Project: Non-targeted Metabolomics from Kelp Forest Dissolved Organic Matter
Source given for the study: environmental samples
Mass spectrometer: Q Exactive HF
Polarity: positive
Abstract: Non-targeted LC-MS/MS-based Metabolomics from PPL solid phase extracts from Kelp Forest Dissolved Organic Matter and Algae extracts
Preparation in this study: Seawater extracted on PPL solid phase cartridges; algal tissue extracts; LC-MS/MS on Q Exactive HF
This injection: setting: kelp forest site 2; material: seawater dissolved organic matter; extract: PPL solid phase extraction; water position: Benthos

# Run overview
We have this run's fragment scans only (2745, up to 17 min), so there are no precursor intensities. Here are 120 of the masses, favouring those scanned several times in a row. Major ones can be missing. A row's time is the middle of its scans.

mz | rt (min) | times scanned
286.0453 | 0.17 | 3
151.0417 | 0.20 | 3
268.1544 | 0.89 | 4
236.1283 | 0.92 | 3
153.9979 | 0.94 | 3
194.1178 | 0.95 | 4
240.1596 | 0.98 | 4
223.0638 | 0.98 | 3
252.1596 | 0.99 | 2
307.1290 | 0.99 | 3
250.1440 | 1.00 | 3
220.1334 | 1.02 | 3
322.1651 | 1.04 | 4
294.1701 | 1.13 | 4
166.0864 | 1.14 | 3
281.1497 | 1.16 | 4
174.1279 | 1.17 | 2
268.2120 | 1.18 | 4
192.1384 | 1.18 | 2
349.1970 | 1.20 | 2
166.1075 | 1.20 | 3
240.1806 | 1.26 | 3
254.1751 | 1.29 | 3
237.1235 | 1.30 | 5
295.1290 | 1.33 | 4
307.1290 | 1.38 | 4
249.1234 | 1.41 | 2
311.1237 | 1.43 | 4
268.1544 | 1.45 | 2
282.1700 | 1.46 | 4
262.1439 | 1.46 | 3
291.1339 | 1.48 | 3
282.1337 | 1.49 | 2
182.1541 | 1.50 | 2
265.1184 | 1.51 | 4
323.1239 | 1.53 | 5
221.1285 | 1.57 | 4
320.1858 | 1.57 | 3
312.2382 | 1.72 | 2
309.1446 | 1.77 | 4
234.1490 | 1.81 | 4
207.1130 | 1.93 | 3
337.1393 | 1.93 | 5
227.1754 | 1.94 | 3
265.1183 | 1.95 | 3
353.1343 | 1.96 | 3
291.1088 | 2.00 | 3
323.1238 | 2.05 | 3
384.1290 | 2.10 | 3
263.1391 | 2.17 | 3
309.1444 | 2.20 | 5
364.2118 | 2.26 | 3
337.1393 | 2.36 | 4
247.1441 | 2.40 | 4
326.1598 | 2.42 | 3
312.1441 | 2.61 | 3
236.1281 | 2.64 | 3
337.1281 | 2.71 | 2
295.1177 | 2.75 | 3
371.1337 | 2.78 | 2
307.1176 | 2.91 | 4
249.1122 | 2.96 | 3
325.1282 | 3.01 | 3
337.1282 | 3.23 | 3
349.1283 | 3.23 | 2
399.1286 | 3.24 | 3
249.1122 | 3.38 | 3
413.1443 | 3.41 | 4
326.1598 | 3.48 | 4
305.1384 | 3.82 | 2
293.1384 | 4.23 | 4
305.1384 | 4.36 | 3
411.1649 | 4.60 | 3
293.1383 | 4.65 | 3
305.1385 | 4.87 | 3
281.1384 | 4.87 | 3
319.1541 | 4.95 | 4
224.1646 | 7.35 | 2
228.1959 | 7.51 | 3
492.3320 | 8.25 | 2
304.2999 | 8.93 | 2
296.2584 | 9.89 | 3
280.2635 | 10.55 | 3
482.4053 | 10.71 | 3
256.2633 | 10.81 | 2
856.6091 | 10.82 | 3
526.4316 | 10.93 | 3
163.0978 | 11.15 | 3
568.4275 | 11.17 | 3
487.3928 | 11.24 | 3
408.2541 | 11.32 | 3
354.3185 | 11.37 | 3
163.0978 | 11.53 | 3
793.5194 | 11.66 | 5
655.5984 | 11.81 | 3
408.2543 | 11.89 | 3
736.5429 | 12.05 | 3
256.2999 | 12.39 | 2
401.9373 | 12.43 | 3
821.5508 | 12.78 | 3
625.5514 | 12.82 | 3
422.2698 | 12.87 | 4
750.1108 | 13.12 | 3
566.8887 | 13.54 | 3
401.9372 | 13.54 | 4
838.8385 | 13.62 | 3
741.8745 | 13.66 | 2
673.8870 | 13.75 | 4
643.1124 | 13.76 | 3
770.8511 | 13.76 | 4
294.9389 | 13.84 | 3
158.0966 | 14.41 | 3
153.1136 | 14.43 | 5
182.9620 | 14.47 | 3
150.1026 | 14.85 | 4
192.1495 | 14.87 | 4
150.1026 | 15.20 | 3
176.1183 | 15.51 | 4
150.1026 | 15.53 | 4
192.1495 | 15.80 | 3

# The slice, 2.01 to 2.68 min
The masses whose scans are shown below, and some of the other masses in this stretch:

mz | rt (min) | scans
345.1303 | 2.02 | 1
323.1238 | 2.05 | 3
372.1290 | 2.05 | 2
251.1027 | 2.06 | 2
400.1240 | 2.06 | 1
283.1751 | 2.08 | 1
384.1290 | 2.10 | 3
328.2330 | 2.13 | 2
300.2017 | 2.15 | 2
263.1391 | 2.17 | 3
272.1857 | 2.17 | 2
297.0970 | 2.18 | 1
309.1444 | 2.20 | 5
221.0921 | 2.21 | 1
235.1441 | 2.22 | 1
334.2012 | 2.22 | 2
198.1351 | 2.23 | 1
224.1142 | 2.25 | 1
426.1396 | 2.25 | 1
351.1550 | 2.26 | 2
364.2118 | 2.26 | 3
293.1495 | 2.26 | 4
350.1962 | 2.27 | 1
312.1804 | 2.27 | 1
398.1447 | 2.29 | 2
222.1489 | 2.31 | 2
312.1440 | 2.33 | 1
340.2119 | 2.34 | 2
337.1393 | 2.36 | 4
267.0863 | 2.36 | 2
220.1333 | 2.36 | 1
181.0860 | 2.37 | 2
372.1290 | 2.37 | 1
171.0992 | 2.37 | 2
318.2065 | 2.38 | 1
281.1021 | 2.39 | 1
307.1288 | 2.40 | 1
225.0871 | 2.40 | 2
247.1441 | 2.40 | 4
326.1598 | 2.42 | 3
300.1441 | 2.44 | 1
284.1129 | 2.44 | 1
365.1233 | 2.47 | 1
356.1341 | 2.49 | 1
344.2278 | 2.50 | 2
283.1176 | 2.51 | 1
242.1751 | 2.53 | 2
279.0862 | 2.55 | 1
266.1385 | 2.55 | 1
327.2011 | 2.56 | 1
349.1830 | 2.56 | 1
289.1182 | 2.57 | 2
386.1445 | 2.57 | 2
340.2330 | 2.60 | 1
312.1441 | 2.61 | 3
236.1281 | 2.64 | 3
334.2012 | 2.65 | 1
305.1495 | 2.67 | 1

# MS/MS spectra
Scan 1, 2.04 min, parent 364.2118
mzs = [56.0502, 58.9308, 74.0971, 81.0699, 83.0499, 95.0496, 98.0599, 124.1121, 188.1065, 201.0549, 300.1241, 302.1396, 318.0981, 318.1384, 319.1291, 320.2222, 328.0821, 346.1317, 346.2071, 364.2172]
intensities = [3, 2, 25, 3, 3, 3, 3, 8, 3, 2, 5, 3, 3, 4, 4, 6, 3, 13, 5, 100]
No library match. No confident formula. Mass differences fit CO2 to 320.2222. Fragments with one fitting formula: 124.1121 C8H14N+, 98.0599 C5H8NO+, 95.0496 C6H7O+, 83.0499 C5H7O+, 81.0699 C6H9+, 74.0971 C4H12N+.

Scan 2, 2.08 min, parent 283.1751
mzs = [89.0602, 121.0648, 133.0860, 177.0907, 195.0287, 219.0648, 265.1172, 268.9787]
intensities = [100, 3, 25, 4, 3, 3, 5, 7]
[M+H]+ of C12H26O7, probably Hexaethylene glycol, OCCOCCOCCOCCOCCOCCO. Estimated probability 0.79.
Annotated peaks: m/z 133.0860 C6H13O3+ (piece *CCOCCOCCO) | m/z 89.0602 C4H9O2+ (piece *CCOCCO)
Possible structures for C12H26O7 [M+H]+ (probability): Hexaethylene glycol, OCCOCCOCCOCCOCCOCCO: 0.79 | none of these: 0.21

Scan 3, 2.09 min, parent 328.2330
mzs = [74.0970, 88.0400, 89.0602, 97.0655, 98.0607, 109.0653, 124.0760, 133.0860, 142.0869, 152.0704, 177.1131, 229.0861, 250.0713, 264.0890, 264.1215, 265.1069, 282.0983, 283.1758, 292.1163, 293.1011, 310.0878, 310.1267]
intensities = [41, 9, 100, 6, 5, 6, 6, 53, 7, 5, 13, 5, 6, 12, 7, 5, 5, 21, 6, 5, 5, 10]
Tentative composition C14H34NO7+. This scan alone may not settle the call. Estimated probability 0.76.
Annotated peaks: m/z 283.1758 C12H27O7+ (C2H7N lost) | m/z 177.1131 C8H17O4+ | m/z 152.0704 C8H10NO2+ | m/z 133.0860 C6H13O3+ | m/z 109.0653 C7H9O+ | m/z 97.0655 C6H9O+ | m/z 89.0602 C4H9O2+

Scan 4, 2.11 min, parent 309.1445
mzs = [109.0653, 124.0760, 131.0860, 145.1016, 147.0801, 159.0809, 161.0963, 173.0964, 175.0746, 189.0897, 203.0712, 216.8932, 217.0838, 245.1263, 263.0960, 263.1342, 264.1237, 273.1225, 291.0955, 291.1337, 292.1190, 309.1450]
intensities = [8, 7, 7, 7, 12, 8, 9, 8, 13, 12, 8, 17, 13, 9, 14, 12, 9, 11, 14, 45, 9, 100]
Ion C15H21N2O5+, likely [M+H]+ of C15H20N2O5; structure open. Estimated probability 0.74.
Annotated peaks: m/z 309.1450 C15H21N2O5+ precursor | m/z 292.1190 C15H18NO5+ (NH3 lost) | m/z 264.1237 C14H18NO4+ (CH3NO lost) | m/z 203.0712 C12H11O3+ | m/z 173.0964 C12H13O+ | m/z 161.0963 C11H13O+ | m/z 159.0809 C11H11O+ | m/z 147.0801 C10H11O+ | m/z 145.1016 C11H13+ | m/z 131.0860 C10H11+ | m/z 124.0760 C7H10NO+ | m/z 109.0653 C7H9O+

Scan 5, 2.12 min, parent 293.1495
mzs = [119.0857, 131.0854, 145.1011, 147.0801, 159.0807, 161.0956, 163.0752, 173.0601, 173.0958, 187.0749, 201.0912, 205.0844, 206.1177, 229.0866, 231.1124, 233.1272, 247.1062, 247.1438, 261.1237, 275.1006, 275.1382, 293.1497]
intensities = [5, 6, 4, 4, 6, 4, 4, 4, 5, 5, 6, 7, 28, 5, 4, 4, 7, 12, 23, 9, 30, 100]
Tentative composition C15H21N2O4+. Estimated probability 0.58.
Annotated peaks: m/z 293.1497 C15H21N2O4+ precursor | m/z 261.1237 C14H17N2O3+ (CH4O lost) | m/z 229.0866 C14H13O3+ | m/z 206.1177 C12H16NO2+ (C3H5NO2 lost) | m/z 201.0912 C13H13O2+ (C2H8N2O2 lost) | m/z 173.0958 C12H13O+ | m/z 173.0601 C11H9O2+ | m/z 163.0752 C10H11O2+ | m/z 159.0807 C11H11O+ | m/z 147.0801 C10H11O+ | m/z 145.1011 C11H13+ | m/z 131.0854 C10H11+ | m/z 119.0857 C9H11+

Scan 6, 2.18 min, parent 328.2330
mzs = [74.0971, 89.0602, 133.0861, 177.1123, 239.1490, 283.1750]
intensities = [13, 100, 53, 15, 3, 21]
Ion C14H34NO7+, likely [M+NH4]+ of C14H30O7; structure open. Estimated probability 0.92. Likely class: Organooxygen compounds.
Annotated peaks: m/z 177.1123 C8H17O4+ | m/z 133.0861 C6H13O3+ | m/z 89.0602 C4H9O2+
Possible structures for C14H30O7 [M+NH4]+ (probability): CCOCCOCCOCCOCCOCCOCCO: 0.48 | CCC(O)COCCOCCOCCOCCOCCO: 0.03 | none of these: 0.49

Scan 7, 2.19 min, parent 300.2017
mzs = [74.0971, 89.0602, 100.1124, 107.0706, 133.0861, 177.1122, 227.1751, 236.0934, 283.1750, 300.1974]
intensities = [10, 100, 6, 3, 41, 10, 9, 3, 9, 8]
Appears at about the same time as scan 2, and the two masses fit one molecule, C12H26O7, as [M+H]+ there and [M+NH4]+ here. Best structure, with high confidence: Hexaethylene glycol, OCCOCCOCCOCCOCCOCCO (C12H26O7, [M+NH4]+). Estimated probability 0.90. Likely class: Organooxygen compounds.
Annotated peaks: m/z 133.0861 C6H13O3+ (piece *CCOCCOCCO) | m/z 89.0602 C4H9O2+ (piece *CCOCCO)
Possible structures for C12H26O7 [M+NH4]+ (probability): Hexaethylene glycol, OCCOCCOCCOCCOCCOCCO: 0.90 | none of these: 0.10

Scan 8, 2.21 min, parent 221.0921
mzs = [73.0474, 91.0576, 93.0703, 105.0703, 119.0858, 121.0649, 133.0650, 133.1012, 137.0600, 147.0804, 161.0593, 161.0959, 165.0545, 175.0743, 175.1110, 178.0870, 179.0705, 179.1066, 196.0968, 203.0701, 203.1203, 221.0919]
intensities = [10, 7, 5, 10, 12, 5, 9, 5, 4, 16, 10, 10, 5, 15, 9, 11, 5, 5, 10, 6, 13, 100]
Tentative composition C11H13N2O3+. Estimated probability 0.60.
Annotated peaks: m/z 221.0919 C11H13N2O3+ precursor | m/z 179.0705 C10H11O3+ (CH2N2 lost) | m/z 178.0870 C10H12NO2+ (HNCO lost) | m/z 165.0545 C9H9O3+ (C2H4N2 lost) | m/z 161.0593 C10H9O2+ (CH4N2O lost) | m/z 147.0804 C10H11O+ (CH2N2O2 lost) | m/z 137.0600 C8H9O2+ (C3H4N2O lost) | m/z 133.1012 C10H13+ (CN2O3 lost) | m/z 133.0650 C9H9O+ (C2H4N2O2 lost) | m/z 121.0649 C8H9O+ | m/z 119.0858 C9H11+ | m/z 105.0703 C8H9+ | m/z 93.0703 C7H9+

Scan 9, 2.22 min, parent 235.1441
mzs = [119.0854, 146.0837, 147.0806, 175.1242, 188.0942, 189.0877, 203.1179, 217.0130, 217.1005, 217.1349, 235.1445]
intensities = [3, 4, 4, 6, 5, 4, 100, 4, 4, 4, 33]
Ion C13H19N2O2+, likely [M+H]+ of C13H18N2O2; structure open. Estimated probability 0.71.
Annotated peaks: m/z 235.1445 C13H19N2O2+ precursor | m/z 203.1179 C12H15N2O+ (CH4O lost) | m/z 175.1242 C11H15N2+ (C2H4O2 lost)

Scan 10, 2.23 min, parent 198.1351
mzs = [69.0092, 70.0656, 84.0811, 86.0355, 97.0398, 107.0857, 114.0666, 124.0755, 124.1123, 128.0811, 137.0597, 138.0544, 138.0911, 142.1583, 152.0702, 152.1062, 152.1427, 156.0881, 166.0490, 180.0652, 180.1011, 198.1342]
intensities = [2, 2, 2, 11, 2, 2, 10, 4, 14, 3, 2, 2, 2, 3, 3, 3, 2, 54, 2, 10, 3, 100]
Ion C8H16N5O+, likely [M+H]+ of C8H15N5O; structure open. Estimated probability 0.97.
Annotated peaks: m/z 198.1342 C8H16N5O+ precursor | m/z 156.0881 C5H10N5O+ (C3H6 lost) | m/z 114.0666 C4H8N3O+ (C4H8N2 lost) | m/z 84.0811 C5H10N+
Possible structures for C8H15N5O [M+H]+ (probability): Atrazine-2-hydroxy, CCNc1nc(O)nc(NC(C)C)n1: 0.38 | none of these: 0.62

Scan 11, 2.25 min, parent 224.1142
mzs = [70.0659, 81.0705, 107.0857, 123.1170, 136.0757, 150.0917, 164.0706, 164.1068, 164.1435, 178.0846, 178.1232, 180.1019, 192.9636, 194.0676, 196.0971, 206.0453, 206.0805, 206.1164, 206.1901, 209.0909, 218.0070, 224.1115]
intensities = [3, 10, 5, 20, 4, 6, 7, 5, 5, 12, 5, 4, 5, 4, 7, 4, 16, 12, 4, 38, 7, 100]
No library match. Candidate ion formulas, none certain: C9H22NOS2+, score 0.19. Fragments with one fitting formula: 150.0917 C9H12NO+, 107.0857 C8H11+.

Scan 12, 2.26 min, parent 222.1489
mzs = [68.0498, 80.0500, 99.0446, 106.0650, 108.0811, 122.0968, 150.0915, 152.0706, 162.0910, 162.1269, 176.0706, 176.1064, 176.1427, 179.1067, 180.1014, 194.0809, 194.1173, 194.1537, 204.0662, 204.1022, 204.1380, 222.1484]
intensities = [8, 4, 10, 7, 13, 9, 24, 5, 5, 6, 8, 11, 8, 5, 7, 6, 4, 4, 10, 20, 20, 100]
Ion formula C13H20NO2+; adduct and structure open. Estimated probability 0.99.
Annotated peaks: m/z 222.1484 C13H20NO2+ precursor | m/z 204.1380 C13H18NO+ (H2O lost) | m/z 194.1537 C12H20NO+ (CO lost) | m/z 194.1173 C11H16NO2+ (C2H4 lost) | m/z 179.1067 C11H15O2+ (C2H5N lost) | m/z 162.0910 C10H12NO+ (C3H8O lost) | m/z 152.0706 C8H10NO2+ (C5H10 lost) | m/z 150.0915 C9H12NO+ (C4H8O lost) | m/z 122.0968 C8H12N+ | m/z 108.0811 C7H10N+ | m/z 106.0650 C7H8N+ | m/z 99.0446 C5H7O2+ | m/z 80.0500 C5H6N+ | m/z 68.0498 C4H6N+

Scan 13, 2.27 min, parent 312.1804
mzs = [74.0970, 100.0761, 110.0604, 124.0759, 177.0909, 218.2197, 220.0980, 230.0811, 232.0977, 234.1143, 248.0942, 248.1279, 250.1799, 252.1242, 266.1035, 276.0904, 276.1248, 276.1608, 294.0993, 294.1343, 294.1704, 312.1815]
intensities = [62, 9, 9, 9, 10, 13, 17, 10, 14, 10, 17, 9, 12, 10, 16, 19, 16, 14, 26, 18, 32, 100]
Tentative composition C16H26NO5+. Estimated probability 0.84.
Annotated peaks: m/z 312.1815 C16H26NO5+ precursor | m/z 294.1704 C16H24NO4+ (H2O lost) | m/z 276.1608 C16H22NO3+ (2 H2O lost) | m/z 252.1242 C13H18NO4+ (C3H8O lost) | m/z 232.0977 C13H14NO3+ | m/z 177.0909 C11H13O2+ | m/z 124.0759 C7H10NO+ | m/z 110.0604 C6H8NO+ | m/z 100.0761 C5H10NO+ | m/z 74.0970 C4H12N+

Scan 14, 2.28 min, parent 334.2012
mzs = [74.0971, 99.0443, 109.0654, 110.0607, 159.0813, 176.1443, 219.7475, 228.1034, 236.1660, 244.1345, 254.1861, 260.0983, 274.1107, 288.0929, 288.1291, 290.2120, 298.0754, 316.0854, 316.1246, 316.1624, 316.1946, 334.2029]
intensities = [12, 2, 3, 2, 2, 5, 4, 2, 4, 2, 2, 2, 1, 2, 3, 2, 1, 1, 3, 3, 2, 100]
Ion formula C19H28NO4+; adduct and structure open. Estimated probability 0.94.
Annotated peaks: m/z 334.2029 C19H28NO4+ precursor | m/z 290.2120 C18H28NO2+ (CO2 lost) | m/z 244.1345 C15H18NO2+ (C4H10O2 lost) | m/z 236.1660 C14H22NO2+ (C5H6O2 lost) | m/z 176.1443 C12H18N+ | m/z 159.0813 C11H11O+ | m/z 110.0607 C6H8NO+ | m/z 109.0654 C7H9O+ | m/z 99.0443 C5H7O2+ | m/z 74.0971 C4H12N+

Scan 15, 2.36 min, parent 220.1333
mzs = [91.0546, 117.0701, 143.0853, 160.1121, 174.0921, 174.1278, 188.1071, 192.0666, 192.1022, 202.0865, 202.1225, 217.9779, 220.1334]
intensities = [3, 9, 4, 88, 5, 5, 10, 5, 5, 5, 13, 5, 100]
Ion formula C13H18NO2+; adduct and structure open. Estimated probability 0.99.
Annotated peaks: m/z 220.1334 C13H18NO2+ precursor | m/z 202.1225 C13H16NO+ (H2O lost) | m/z 192.1022 C11H14NO2+ (C2H4 lost) | m/z 188.1071 C12H14NO+ (CH4O lost) | m/z 174.1278 C12H16N+ (CH2O2 lost) | m/z 174.0921 C11H12NO+ (C2H6O lost) | m/z 160.1121 C11H14N+ (C2H4O2 lost) | m/z 143.0853 C11H11+ (C2H7NO2 lost) | m/z 117.0701 C9H9+
Possible structures for C13H17NO2 [M+H]+ (probability): methyl (2S,5R)-5-benzylpyrrolidine-2-carboxylate, COC(=O)C1CCC(Cc2ccccc2)N1: 0.30 | methyl 6-phenylpiperidine-2-carboxylate, COC(=O)C1CCCC(c2ccccc2)N1: 0.03 | none of these: 0.67

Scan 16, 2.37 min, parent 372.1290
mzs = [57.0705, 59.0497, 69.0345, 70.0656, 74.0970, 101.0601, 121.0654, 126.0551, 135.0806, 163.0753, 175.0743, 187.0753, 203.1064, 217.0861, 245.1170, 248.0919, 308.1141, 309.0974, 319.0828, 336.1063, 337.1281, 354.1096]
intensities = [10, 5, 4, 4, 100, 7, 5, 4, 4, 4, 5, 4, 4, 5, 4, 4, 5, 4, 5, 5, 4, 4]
Tentative composition C16H22NO9+. Estimated probability 0.68.
Annotated peaks: m/z 319.0828 C16H15O7+ (2 H2O + NH3 lost) | m/z 308.1141 C15H18NO6+ (CH2O2 + H2O lost) | m/z 248.0919 C13H14NO4+ | m/z 217.0861 C13H13O3+ | m/z 203.1064 C13H15O2+ | m/z 163.0753 C10H11O2+ | m/z 135.0806 C9H11O+ | m/z 126.0551 C6H8NO2+ | m/z 121.0654 C8H9O+ | m/z 101.0601 C5H9O2+ | m/z 74.0970 C4H12N+ | m/z 70.0656 C4H8N+ | m/z 59.0497 C3H7O+ | m/z 57.0705 C4H9+

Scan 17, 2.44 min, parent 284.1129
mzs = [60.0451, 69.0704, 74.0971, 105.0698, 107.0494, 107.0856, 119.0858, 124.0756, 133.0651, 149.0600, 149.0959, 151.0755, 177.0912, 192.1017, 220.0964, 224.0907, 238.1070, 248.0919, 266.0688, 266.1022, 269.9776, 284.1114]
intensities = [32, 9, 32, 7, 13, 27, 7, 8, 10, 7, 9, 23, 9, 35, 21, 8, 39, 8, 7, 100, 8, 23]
Ion C13H18NO6+, likely [M+H]+ of C13H17NO6; structure open. Estimated probability 0.96.
Annotated peaks: m/z 284.1114 C13H18NO6+ precursor | m/z 266.1022 C13H16NO5+ (H2O lost) | m/z 248.0919 C13H14NO4+ (2 H2O lost) | m/z 192.1017 C11H14NO2+ (C2H4O4 lost) | m/z 177.0912 C11H13O2+ | m/z 151.0755 C9H11O2+ | m/z 149.0959 C10H13O+ | m/z 149.0600 C9H9O2+ | m/z 133.0651 C9H9O+ | m/z 124.0756 C7H10NO+ | m/z 119.0858 C9H11+ | m/z 107.0856 C8H11+ | m/z 107.0494 C7H7O+ | m/z 105.0698 C8H9+ | m/z 74.0971 C4H12N+ | m/z 69.0704 C5H9+ | m/z 60.0451 C2H6NO+

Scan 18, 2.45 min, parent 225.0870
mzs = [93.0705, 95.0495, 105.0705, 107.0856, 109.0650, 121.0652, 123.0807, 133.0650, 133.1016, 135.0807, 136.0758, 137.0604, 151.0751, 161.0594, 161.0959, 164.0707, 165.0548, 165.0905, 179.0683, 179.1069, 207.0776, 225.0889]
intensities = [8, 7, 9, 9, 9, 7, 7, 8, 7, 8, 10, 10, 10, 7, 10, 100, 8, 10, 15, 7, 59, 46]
Ion C10H13N2O4+, likely [M+H]+ of C10H12N2O4; structure open. Estimated probability 0.79.
Annotated peaks: m/z 225.0889 C10H13N2O4+ precursor | m/z 207.0776 C10H11N2O3+ (H2O lost) | m/z 165.0548 C9H9O3+ (CH4N2O lost) | m/z 164.0707 C9H10NO2+ (CH3NO2 lost) | m/z 151.0751 C9H11O2+ (CH2N2O2 lost) | m/z 137.0604 C8H9O2+ (C2H4N2O2 lost) | m/z 136.0758 C8H10NO+ (C2H3NO3 lost) | m/z 135.0807 C9H11O+ (CH2N2O3 lost) | m/z 133.0650 C9H9O+ (CH4N2O3 lost) | m/z 123.0807 C8H11O+ | m/z 121.0652 C8H9O+ | m/z 109.0650 C7H9O+ | m/z 107.0856 C8H11+ | m/z 105.0705 C8H9+ | m/z 95.0495 C6H7O+ | m/z 93.0705 C7H9+

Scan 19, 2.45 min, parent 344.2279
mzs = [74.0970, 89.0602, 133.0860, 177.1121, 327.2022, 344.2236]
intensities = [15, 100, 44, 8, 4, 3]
Best structure, with high confidence: heptaethylene glycol, OCCOCCOCCOCCOCCOCCOCCO (C14H30O8, [M+NH4]+). Estimated probability 0.94. Likely class: Organooxygen compounds.
Annotated peaks: m/z 327.2022 C14H31O8+ (NH3 lost) | m/z 177.1121 C8H17O4+ (piece *CCOCCOCCOCCO) | m/z 133.0860 C6H13O3+ (piece *CCOCCOCCO) | m/z 89.0602 C4H9O2+ (piece *CCOCCO)
Possible structures for C14H30O8 [M+NH4]+ (probability): heptaethylene glycol, OCCOCCOCCOCCOCCOCCOCCO: 0.94 | none of these: 0.06

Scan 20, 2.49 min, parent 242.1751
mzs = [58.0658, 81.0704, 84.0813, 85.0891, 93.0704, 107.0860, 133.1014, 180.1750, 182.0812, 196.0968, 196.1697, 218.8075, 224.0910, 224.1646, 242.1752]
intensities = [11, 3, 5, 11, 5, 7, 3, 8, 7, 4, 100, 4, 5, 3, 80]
Ion C13H24NO3+, likely [M+H]+ of C13H23NO3; structure open. Estimated probability 0.83.
Annotated peaks: m/z 242.1752 C13H24NO3+ precursor | m/z 196.1697 C12H22NO+ (CH2O2 lost) | m/z 180.1750 C12H22N+ (CH2O3 lost) | m/z 107.0860 C8H11+ | m/z 93.0704 C7H9+ | m/z 84.0813 C5H10N+ | m/z 58.0658 C3H8N+

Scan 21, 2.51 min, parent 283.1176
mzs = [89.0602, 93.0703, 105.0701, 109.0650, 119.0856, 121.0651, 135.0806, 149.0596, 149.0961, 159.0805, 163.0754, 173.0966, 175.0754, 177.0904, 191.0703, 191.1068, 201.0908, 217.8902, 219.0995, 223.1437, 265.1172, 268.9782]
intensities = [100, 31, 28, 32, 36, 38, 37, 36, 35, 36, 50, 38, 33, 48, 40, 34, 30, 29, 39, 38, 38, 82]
Ion C14H19O6+, likely [M+H]+ of C14H18O6; structure open. Estimated probability 0.93.
Annotated peaks: m/z 201.0908 C13H13O2+ | m/z 191.1068 C12H15O2+ (C2H4O4 lost) | m/z 191.0703 C11H11O3+ (C3H8O3 lost) | m/z 175.0754 C11H11O2+ | m/z 173.0966 C12H13O+ | m/z 163.0754 C10H11O2+ | m/z 159.0805 C11H11O+ | m/z 149.0961 C10H13O+ | m/z 149.0596 C9H9O2+ | m/z 135.0806 C9H11O+ | m/z 121.0651 C8H9O+ | m/z 119.0856 C9H11+ | m/z 109.0650 C7H9O+ | m/z 105.0701 C8H9+ | m/z 93.0703 C7H9+ | m/z 89.0602 C4H9O2+

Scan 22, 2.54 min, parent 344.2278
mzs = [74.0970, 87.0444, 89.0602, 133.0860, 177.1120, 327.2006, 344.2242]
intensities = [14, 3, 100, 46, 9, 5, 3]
Best structure, with high confidence: heptaethylene glycol, OCCOCCOCCOCCOCCOCCOCCO (C14H30O8, [M+NH4]+). Estimated probability 0.94. Likely class: Organooxygen compounds.
Annotated peaks: m/z 177.1120 C8H17O4+ (piece *CCOCCOCCOCCO) | m/z 133.0860 C6H13O3+ (piece *CCOCCOCCO) | m/z 89.0602 C4H9O2+ (piece *CCOCCO)
Possible structures for C14H30O8 [M+NH4]+ (probability): heptaethylene glycol, OCCOCCOCCOCCOCCOCCOCCO: 0.94 | none of these: 0.06

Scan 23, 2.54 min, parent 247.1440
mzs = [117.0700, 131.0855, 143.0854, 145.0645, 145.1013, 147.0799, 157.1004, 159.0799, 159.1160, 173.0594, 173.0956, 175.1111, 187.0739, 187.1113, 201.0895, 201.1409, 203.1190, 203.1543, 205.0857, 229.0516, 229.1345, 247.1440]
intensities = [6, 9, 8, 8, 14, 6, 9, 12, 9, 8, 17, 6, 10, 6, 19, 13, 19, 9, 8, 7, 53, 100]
Tentative composition C14H19N2O2+. This scan alone may not settle the call. Estimated probability 0.80.
Annotated peaks: m/z 247.1440 C14H19N2O2+ precursor | m/z 229.1345 C14H17N2O+ (H2O lost) | m/z 203.1543 C13H19N2+ (CO2 lost) | m/z 203.1190 C12H15N2O+ (C2H4O lost) | m/z 173.0594 C11H9O2+ (C3H10N2 lost) | m/z 145.1013 C11H13+ | m/z 145.0645 C10H9O+ | m/z 143.0854 C11H11+ | m/z 131.0855 C10H11+ | m/z 117.0700 C9H9+

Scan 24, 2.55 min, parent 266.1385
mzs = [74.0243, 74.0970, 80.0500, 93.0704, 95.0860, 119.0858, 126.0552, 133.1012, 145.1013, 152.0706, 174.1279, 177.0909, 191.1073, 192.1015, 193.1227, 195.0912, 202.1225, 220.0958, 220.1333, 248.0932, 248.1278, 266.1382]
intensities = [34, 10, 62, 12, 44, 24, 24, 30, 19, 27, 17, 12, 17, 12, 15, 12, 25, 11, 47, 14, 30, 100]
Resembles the [M+H]+ spectrum of 3-Pyrrolidineacetic acid, 2-carboxy-4-[(1Z,3E,5R)-5-carboxy-1-methyl-1,3-hexadien-1-yl]-, (2S,3S,4S)- (CC(=CC=CC(C)C(=O)O)C1CNC(C(=O)O)C1CC(=O)O, m/z 312.1442); the precursor differs by -CH2O2. 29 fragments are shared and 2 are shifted. So [M+H]+ of C14H19NO4. The formula is firmer than the structure.
Annotated peaks: m/z 266.1382 C14H20NO4+ precursor | m/z 220.1333 C13H18NO2+ (CH2O2 lost) | m/z 202.1225 C13H16NO+ (CH2O2 + H2O lost) | m/z 193.1227 C12H17O2+ (C2H3NO2 lost) | m/z 191.1073 C12H15O2+ (C2H5NO2 lost) | m/z 174.1279 C12H16N+ (C2H4O4 lost) | m/z 152.0706 C8H10NO2+ | m/z 145.1013 C11H13+ | m/z 133.1012 C10H13+ | m/z 126.0552 C6H8NO2+ | m/z 119.0858 C9H11+ | m/z 95.0860 C7H11+ | m/z 93.0704 C7H9+ | m/z 80.0500 C5H6N+ | m/z 74.0243 C2H4NO2+

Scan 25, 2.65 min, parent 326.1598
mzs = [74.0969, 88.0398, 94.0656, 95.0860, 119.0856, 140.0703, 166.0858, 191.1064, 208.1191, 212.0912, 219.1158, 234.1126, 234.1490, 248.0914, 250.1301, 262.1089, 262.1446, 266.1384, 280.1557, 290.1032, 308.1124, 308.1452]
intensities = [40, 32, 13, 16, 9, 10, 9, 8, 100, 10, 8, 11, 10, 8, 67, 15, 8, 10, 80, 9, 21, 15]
Ion C16H24NO6+, likely [M+H]+ of C16H23NO6; structure open. This scan alone may not settle the call. Estimated probability 0.87.
Annotated peaks: m/z 280.1557 C15H22NO4+ (CH2O2 lost) | m/z 262.1446 C15H20NO3+ (CH2O2 + H2O lost) | m/z 262.1089 C14H16NO4+ | m/z 250.1301 C10H20NO6+ (C6H4 lost) | m/z 234.1490 C14H20NO2+ (C2H4O4 lost) | m/z 234.1126 C13H16NO3+ (C3H8O3 lost) | m/z 208.1191 C8H18NO5+ | m/z 191.1064 C12H15O2+ | m/z 140.0703 C7H10NO2+ | m/z 119.0856 C9H11+ | m/z 95.0860 C7H11+ | m/z 94.0656 C6H8N+ | m/z 88.0398 C3H6NO2+ | m/z 74.0969 C4H12N+

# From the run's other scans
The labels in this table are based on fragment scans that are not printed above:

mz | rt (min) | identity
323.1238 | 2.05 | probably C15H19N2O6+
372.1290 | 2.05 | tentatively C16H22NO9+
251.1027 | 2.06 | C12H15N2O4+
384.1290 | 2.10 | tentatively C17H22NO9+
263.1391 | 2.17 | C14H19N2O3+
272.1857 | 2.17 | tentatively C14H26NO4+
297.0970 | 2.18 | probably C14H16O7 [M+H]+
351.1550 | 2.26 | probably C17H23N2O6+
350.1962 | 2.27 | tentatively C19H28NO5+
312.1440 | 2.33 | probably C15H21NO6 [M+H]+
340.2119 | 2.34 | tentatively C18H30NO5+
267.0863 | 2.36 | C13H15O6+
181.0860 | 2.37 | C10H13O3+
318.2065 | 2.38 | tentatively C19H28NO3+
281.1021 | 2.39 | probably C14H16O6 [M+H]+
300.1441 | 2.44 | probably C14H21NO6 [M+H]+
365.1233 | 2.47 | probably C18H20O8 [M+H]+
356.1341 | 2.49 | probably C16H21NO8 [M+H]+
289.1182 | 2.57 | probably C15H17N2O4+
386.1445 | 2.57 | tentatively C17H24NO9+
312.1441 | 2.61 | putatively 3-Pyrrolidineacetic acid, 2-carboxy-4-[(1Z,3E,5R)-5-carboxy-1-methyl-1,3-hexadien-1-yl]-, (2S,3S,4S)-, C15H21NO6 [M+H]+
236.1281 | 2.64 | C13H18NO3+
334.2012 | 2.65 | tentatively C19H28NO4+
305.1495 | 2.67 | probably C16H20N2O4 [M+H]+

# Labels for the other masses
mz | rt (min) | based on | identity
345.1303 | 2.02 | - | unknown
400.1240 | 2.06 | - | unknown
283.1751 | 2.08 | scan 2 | likely Hexaethylene glycol, C12H26O7 [M+H]+, usually a lab contaminant
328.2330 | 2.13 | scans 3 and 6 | probably C14H30O7 [M+NH4]+, in a PEG-type series, so probably a contaminant
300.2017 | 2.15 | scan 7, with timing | probably [M+NH4]+ of the molecule that gives 283.1751 (likely Hexaethylene glycol), usually a lab contaminant
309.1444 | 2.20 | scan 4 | probably C15H20N2O5 [M+H]+
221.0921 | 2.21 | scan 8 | tentatively C11H13N2O3+
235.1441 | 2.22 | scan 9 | probably C13H18N2O2 [M+H]+
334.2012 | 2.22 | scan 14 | C19H28NO4+
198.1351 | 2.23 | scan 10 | probably C8H15N5O [M+H]+
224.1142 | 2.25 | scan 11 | unknown
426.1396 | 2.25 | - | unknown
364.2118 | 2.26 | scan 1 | unknown
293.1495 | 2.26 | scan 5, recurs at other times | tentatively C15H21N2O4+ (perhaps background, or a peak's tail)
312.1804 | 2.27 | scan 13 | tentatively C16H26NO5+
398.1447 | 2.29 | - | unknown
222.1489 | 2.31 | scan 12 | C13H20NO2+
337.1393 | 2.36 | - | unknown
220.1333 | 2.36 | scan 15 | C13H18NO2+
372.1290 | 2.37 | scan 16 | tentatively C16H22NO9+
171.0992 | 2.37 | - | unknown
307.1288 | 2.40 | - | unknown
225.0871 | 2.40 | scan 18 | probably C10H12N2O4 [M+H]+
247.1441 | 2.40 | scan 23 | tentatively C14H19N2O2+
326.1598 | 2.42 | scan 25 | probably C16H23NO6 [M+H]+
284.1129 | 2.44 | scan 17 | probably C13H17NO6 [M+H]+
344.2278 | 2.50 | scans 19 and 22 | heptaethylene glycol, C14H30O8 [M+NH4]+, usually a lab contaminant
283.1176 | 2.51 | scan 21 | probably C14H18O6 [M+H]+
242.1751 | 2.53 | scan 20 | probably C13H23NO3 [M+H]+
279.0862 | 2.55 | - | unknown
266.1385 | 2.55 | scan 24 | probably C14H19NO4 [M+H]+
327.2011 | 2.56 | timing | probably [M+H]+ of the molecule that gives 344.2278 (heptaethylene glycol), usually a lab contaminant
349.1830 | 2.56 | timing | probably [M+Na]+ of the molecule that gives 344.2278 (heptaethylene glycol), usually a lab contaminant
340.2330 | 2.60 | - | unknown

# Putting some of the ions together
- At 2.08 min, 2 masses probably come from one molecule, likely Hexaethylene glycol (C12H26O7), usually a lab contaminant: 283.1751 [M+H]+ and 300.2017 [M+NH4]+.
- At 2.50 min, 3 masses probably come from one molecule, heptaethylene glycol (C14H30O8), usually a lab contaminant: 344.2278 [M+NH4]+, 327.2011 [M+H]+ and 349.1830 [M+Na]+.